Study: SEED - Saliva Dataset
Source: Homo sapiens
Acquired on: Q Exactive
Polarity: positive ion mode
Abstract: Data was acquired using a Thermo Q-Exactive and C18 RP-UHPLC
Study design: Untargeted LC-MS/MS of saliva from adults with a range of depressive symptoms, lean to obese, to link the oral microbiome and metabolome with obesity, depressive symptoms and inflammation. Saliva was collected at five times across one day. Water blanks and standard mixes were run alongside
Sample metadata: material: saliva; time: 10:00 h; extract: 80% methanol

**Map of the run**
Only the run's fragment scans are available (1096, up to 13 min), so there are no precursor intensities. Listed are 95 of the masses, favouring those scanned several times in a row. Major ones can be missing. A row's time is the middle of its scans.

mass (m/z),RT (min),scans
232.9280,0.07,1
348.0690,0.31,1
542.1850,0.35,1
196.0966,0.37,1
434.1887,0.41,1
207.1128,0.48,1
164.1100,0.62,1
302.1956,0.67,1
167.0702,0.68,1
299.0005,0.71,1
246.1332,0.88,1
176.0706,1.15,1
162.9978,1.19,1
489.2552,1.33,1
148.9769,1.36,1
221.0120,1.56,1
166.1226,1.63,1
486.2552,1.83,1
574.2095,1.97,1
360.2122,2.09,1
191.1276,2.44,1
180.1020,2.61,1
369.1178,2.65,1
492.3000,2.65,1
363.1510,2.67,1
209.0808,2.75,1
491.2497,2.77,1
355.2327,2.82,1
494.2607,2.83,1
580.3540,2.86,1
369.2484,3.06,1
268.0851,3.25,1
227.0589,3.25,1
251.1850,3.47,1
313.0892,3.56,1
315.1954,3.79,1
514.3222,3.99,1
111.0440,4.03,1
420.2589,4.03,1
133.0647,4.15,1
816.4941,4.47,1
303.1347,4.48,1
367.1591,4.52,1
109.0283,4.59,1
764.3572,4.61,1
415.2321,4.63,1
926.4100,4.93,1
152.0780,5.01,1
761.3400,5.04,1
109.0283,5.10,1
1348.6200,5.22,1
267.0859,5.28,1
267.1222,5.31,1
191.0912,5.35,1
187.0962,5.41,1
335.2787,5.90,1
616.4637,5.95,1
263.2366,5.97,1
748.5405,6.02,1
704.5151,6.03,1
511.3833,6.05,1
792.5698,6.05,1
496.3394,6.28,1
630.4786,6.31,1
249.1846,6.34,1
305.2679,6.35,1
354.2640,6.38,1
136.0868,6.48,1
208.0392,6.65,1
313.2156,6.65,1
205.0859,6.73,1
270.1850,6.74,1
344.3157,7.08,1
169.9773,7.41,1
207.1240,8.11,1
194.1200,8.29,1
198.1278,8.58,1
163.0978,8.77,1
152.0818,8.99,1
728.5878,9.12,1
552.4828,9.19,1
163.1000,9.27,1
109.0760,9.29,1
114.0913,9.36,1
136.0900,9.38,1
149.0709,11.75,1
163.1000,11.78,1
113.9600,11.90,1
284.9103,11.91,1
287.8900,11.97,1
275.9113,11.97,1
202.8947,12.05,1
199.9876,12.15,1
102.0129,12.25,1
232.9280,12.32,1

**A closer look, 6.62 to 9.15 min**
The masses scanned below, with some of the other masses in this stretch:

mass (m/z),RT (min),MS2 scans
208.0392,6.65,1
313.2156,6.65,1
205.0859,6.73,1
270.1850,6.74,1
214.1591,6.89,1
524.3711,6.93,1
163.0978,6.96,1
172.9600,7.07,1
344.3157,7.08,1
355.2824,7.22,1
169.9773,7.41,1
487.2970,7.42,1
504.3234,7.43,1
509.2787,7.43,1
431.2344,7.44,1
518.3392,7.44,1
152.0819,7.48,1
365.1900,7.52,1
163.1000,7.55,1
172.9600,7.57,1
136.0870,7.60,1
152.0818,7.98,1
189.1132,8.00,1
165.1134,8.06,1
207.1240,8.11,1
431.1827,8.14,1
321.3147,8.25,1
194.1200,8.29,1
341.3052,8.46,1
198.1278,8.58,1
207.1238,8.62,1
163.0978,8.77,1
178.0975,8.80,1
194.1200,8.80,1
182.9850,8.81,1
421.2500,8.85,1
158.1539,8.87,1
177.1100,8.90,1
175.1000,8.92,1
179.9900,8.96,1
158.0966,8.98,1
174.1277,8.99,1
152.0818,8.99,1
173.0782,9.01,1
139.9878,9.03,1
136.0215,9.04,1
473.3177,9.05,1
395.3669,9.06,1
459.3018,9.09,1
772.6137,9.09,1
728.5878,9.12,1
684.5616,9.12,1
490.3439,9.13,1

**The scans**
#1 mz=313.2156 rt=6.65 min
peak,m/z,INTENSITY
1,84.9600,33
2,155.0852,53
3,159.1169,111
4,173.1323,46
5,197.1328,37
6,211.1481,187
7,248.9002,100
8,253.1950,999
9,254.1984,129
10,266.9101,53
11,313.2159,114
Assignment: Composition C21H29O2+; not identified further.
Fragment ions:
  313.2159: C21H29O2+ precursor
  253.1950: C19H25+ loss of C2H4O2
  211.1481: C16H19+
  173.1323: C13H17+
  159.1169: C12H15+
  155.0852: C12H11+

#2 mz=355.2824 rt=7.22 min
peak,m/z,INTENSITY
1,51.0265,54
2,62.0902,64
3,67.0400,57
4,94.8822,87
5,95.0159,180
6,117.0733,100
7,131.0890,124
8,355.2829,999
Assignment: Tentative composition C19H40NaO4+. Another ion of the same compound would help confirm this.

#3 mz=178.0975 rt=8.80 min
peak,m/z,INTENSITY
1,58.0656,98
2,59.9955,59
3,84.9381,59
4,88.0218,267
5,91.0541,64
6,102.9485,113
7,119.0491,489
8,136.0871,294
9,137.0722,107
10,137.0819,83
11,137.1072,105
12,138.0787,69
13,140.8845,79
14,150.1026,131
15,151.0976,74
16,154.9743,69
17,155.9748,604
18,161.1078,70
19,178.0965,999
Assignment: Composition C9H12N3O+; not identified further. This scan alone may not settle the call.

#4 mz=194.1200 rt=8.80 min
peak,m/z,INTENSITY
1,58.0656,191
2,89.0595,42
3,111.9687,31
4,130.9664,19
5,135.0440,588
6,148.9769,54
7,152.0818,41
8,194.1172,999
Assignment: C11H16NO2+; most likely C11H15NO2 as [M+H]+. No structure assigned.
Fragment ions:
  194.1172: C11H16NO2+ precursor
  135.0440: C8H7O2+ loss of C3H9N
  58.0656: C3H8N+
Chance of each structure for C11H15NO2 [M+H]+:
  Butyl 4-aminobenzoate, CCCCOC(=O)c1ccc(N)cc1, p=0.35
  pentyl pyridine-4-carboxylate, CCCCCOC(=O)c1ccncc1, p=0.04
  something else, p=0.61

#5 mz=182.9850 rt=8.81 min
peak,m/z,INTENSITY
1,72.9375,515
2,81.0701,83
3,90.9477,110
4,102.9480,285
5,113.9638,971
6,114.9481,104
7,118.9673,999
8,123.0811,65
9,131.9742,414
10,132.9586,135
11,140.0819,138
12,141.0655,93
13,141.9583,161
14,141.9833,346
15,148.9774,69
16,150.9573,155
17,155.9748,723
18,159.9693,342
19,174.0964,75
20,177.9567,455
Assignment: Likely inorganic or metal-containing ion.

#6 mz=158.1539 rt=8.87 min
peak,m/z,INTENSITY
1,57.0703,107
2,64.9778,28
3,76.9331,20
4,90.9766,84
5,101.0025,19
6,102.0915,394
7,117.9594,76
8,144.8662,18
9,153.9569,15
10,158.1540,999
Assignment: C9H20NO+; most likely C9H19NO as [M+H]+. No structure assigned. This scan alone may not settle the call.
Fragment ions:
  158.1540: C9H20NO+ precursor
  102.0915: C5H12NO+ loss of C4H8
  57.0703: C4H9+

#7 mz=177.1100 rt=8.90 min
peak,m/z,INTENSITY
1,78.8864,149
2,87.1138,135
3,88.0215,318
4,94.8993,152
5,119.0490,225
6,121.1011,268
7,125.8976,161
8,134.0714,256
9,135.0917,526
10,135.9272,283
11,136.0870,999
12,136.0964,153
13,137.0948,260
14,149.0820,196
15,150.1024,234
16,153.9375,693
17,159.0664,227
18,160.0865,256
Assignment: Unassigned.

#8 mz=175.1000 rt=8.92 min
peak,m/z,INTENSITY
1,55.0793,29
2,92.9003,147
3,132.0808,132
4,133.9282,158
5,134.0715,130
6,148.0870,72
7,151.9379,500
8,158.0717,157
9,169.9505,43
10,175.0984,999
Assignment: Small ions: 158.0717 C9H8N3+, 134.0715 C7H8N3+, 132.0808 C9H10N+.

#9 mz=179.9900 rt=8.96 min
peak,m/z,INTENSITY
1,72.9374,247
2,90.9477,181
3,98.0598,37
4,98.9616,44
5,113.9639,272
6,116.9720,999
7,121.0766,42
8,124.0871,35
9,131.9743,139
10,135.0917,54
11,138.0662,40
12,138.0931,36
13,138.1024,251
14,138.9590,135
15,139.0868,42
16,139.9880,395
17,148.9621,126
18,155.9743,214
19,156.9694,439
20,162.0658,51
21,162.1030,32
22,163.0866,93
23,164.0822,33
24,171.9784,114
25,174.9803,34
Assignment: Likely inorganic or metal-containing ion.

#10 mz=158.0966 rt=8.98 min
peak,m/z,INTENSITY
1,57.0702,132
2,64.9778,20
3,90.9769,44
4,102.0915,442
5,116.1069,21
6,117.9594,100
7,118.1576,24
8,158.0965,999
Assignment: Unassigned.

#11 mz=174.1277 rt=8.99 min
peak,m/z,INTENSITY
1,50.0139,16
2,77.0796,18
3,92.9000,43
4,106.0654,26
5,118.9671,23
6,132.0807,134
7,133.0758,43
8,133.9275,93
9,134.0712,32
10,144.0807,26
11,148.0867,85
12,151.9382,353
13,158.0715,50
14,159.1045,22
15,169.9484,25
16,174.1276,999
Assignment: Tentative composition C12H16N+.

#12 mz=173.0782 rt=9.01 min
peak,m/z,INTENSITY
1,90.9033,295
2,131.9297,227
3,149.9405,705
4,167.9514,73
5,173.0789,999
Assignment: Likely inorganic or metal-containing ion.

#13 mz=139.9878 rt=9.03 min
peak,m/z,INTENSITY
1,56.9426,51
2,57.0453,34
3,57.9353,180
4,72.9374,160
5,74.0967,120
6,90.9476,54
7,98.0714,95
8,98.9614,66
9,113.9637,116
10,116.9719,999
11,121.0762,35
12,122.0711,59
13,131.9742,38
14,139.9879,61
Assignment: Probably not a sample metabolite as such: nickel adduct ion, NiC4H6N2+.

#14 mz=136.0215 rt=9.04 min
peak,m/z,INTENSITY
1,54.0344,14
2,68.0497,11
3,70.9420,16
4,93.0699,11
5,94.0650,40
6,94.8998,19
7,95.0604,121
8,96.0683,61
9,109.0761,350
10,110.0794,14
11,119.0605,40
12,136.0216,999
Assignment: Unknown.

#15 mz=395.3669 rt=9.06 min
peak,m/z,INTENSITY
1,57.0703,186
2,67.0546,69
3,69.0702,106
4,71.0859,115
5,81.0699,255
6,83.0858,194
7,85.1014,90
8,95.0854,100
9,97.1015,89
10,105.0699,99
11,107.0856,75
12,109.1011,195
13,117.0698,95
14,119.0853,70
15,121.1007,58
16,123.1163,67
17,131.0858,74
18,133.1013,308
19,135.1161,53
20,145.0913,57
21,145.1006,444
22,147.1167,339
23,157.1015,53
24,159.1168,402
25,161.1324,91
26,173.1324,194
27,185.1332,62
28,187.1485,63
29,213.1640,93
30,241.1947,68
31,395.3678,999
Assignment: C29H47+; most likely C29H50O2 as [M+H-2H2O]+. No structure assigned.
Fragment ions:
  395.3678: C29H47+ precursor
  241.1947: C18H25+
  213.1640: C16H21+
  187.1485: C14H19+
  185.1332: C14H17+
  173.1324: C13H17+
  161.1324: C12H17+
  159.1168: C12H15+
  157.1015: C12H13+
  147.1167: C11H15+
  145.1006: C11H13+
  135.1161: C10H15+
  133.1013: C10H13+
  131.0858: C10H11+
  123.1163: C9H15+
  121.1007: C9H13+
  119.0853: C9H11+
  117.0698: C9H9+
  109.1011: C8H13+
  107.0856: C8H11+
  105.0699: C8H9+
  97.1015: C7H13+
  95.0854: C7H11+
  85.1014: C6H13+
  83.0858: C6H11+
  81.0699: C6H9+
  71.0859: C5H11+
  69.0702: C5H9+
  67.0546: C5H7+
  57.0703: C4H9+

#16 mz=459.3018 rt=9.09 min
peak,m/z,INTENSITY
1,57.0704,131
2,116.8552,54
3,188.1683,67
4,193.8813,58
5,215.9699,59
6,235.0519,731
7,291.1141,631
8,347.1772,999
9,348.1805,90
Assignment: C28H44O3P+; most likely C28H43O3P as [M+H]+. No structure assigned.
Fragment ions:
  347.1772: C20H28O3P+
  291.1141: C16H20O3P+
  235.0519: C12H12O3P+
  57.0704: C4H9+
Chance of each structure for C28H43O3P [M+H]+:
  bis(2,4-ditert-butylphenyl) hydrogen phosphite, CC(C)(C)c1ccc(OP(O)Oc2ccc(C(C)(C)C)cc2C(C)(C)C)c(C(C)(C)C)c1, p=0.49
  bis(3,5-ditert-butylphenyl) hydrogen phosphite, CC(C)(C)c1cc(OP(O)Oc2cc(C(C)(C)C)cc(C(C)(C)C)c2)cc(C(C)(C)C)c1, p=0.03
  bis(3,4-ditert-butylphenyl) hydrogen phosphite, CC(C)(C)c1ccc(OP(O)Oc2ccc(C(C)(C)C)c(C(C)(C)C)c2)cc1C(C)(C)C, p=0.03
  something else, p=0.45

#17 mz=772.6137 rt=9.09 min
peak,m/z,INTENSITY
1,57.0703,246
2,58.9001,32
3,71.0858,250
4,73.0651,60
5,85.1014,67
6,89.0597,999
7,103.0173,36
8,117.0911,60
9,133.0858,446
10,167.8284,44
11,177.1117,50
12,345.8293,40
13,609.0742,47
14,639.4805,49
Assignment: [M+NH4]+ of C40H82O12; a weak lead is CCCCCCCCCCCCCCCCCCOCCOCCOCCOCCOCCOCCOCCOCCOCCOCCOCCO or something close to it. Likely class: Organooxygen compounds.
Fragment ions:
  177.1117: C8H17O4+
  133.0858: C6H13O3+
  117.0911: C6H13O2+
  89.0597: C4H9O2+
  85.1014: C6H13+
  73.0651: C4H9O+
  71.0858: C5H11+
  57.0703: C4H9+

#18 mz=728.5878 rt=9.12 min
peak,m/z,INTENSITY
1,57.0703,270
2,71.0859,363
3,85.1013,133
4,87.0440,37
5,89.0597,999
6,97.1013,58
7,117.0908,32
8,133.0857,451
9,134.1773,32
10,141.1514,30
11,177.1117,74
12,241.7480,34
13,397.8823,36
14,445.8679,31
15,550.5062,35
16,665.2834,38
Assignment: [M+NH4]+ of C38H78O11; a weak lead is CCCCCCCCCCCCCCCCCCOCCOCCOCCOCCOCCOCCOCCOCCOCCOCCO or something close to it. Likely class: Organooxygen compounds.
Fragment ions:
  97.1013: C7H13+
  85.1013: C6H13+
  71.0859: C5H11+
  57.0703: C4H9+

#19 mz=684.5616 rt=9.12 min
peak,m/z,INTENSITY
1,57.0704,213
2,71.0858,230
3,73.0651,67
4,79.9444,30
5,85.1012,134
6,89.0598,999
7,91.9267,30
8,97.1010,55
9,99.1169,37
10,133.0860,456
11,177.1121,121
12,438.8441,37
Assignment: [M+NH4]+ of C36H74O10; a weak lead is CCCCCCCCCCCCCCCCCCOCCOCCOCCOCCOCCOCCOCCOCCOCCO or something close to it. Likely class: Organooxygen compounds.
Fragment ions:
  97.1010: C7H13+
  85.1012: C6H13+
  73.0651: C4H9O+
  71.0858: C5H11+
  57.0704: C4H9+

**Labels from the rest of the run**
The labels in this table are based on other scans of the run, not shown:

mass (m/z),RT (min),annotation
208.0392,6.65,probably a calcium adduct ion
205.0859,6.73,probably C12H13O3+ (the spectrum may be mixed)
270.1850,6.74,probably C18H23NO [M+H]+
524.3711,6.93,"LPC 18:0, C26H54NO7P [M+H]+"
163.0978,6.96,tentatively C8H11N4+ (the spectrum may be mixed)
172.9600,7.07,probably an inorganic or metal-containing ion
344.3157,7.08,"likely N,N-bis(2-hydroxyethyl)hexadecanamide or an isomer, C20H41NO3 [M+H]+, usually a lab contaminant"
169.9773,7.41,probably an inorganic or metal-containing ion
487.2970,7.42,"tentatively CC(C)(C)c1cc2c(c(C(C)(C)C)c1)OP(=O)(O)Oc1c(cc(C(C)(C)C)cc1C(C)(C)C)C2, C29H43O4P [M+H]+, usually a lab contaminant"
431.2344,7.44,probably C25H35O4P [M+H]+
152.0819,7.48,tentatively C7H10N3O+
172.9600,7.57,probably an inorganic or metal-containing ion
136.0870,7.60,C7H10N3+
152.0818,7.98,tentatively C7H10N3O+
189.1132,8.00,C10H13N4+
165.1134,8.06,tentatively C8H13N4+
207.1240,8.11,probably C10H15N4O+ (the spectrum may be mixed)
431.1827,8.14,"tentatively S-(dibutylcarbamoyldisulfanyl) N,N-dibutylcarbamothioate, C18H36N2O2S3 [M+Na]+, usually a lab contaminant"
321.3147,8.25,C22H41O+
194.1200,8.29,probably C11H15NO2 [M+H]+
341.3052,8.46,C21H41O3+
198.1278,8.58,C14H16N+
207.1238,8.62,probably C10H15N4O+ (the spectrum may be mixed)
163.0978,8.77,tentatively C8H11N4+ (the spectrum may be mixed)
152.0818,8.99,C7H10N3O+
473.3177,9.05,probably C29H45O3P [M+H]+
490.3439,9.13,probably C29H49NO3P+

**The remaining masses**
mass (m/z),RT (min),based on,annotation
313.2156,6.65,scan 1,C21H29O2+
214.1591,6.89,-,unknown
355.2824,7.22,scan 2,tentatively C19H40NaO4+
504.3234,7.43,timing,"probably [M+NH4]+ of the molecule that gives 487.2970 (C29H43O4P), usually a lab contaminant"
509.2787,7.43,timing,"probably [M+Na]+ of the molecule that gives 487.2970 (C29H43O4P), usually a lab contaminant"
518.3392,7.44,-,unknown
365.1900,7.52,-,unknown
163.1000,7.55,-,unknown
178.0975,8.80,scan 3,probably C9H12N3O+
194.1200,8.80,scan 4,probably C11H15NO2 [M+H]+
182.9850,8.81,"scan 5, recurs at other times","probably an inorganic or metal-containing ion (perhaps background, or a peak's tail)"
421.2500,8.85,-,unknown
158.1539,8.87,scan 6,probably C9H19NO [M+H]+
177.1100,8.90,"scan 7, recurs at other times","unknown (perhaps background, or a peak's tail)"
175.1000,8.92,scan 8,unknown
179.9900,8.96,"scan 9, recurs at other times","probably an inorganic or metal-containing ion (perhaps background, or a peak's tail)"
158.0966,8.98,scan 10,unknown
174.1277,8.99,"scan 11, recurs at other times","tentatively C12H16N+ (perhaps background, or a peak's tail)"
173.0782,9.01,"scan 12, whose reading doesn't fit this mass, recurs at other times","unknown (perhaps background, or a peak's tail)"
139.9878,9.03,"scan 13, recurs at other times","probably a nickel adduct ion (perhaps background, or a peak's tail)"
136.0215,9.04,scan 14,unknown
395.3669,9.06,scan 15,probably C29H50O2 [M+H-2H2O]+
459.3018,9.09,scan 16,probably C28H43O3P [M+H]+
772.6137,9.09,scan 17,"tentatively CCCCCCCCCCCCCCCCCCOCCOCCOCCOCCOCCOCCOCCOCCOCCOCCOCCO or an isomer, C40H82O12 [M+NH4]+, usually a lab contaminant"
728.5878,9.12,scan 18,"tentatively CCCCCCCCCCCCCCCCCCOCCOCCOCCOCCOCCOCCOCCOCCOCCOCCO or an isomer, C38H78O11 [M+NH4]+, usually a lab contaminant"
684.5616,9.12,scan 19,"tentatively CCCCCCCCCCCCCCCCCCOCCOCCOCCOCCOCCOCCOCCOCCOCCO or an isomer, C36H74O10 [M+NH4]+, usually a lab contaminant"

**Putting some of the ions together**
- At 7.42 min, 3 masses probably come from one molecule, tentatively CC(C)(C)c1cc2c(c(C(C)(C)C)c1)OP(=O)(O)Oc1c(cc(C(C)(C)C)cc1C(C)(C)C)C2 (C29H43O4P), usually a lab contaminant: 487.2970 [M+H]+, 509.2787 [M+Na]+ and 504.3234 [M+NH4]+.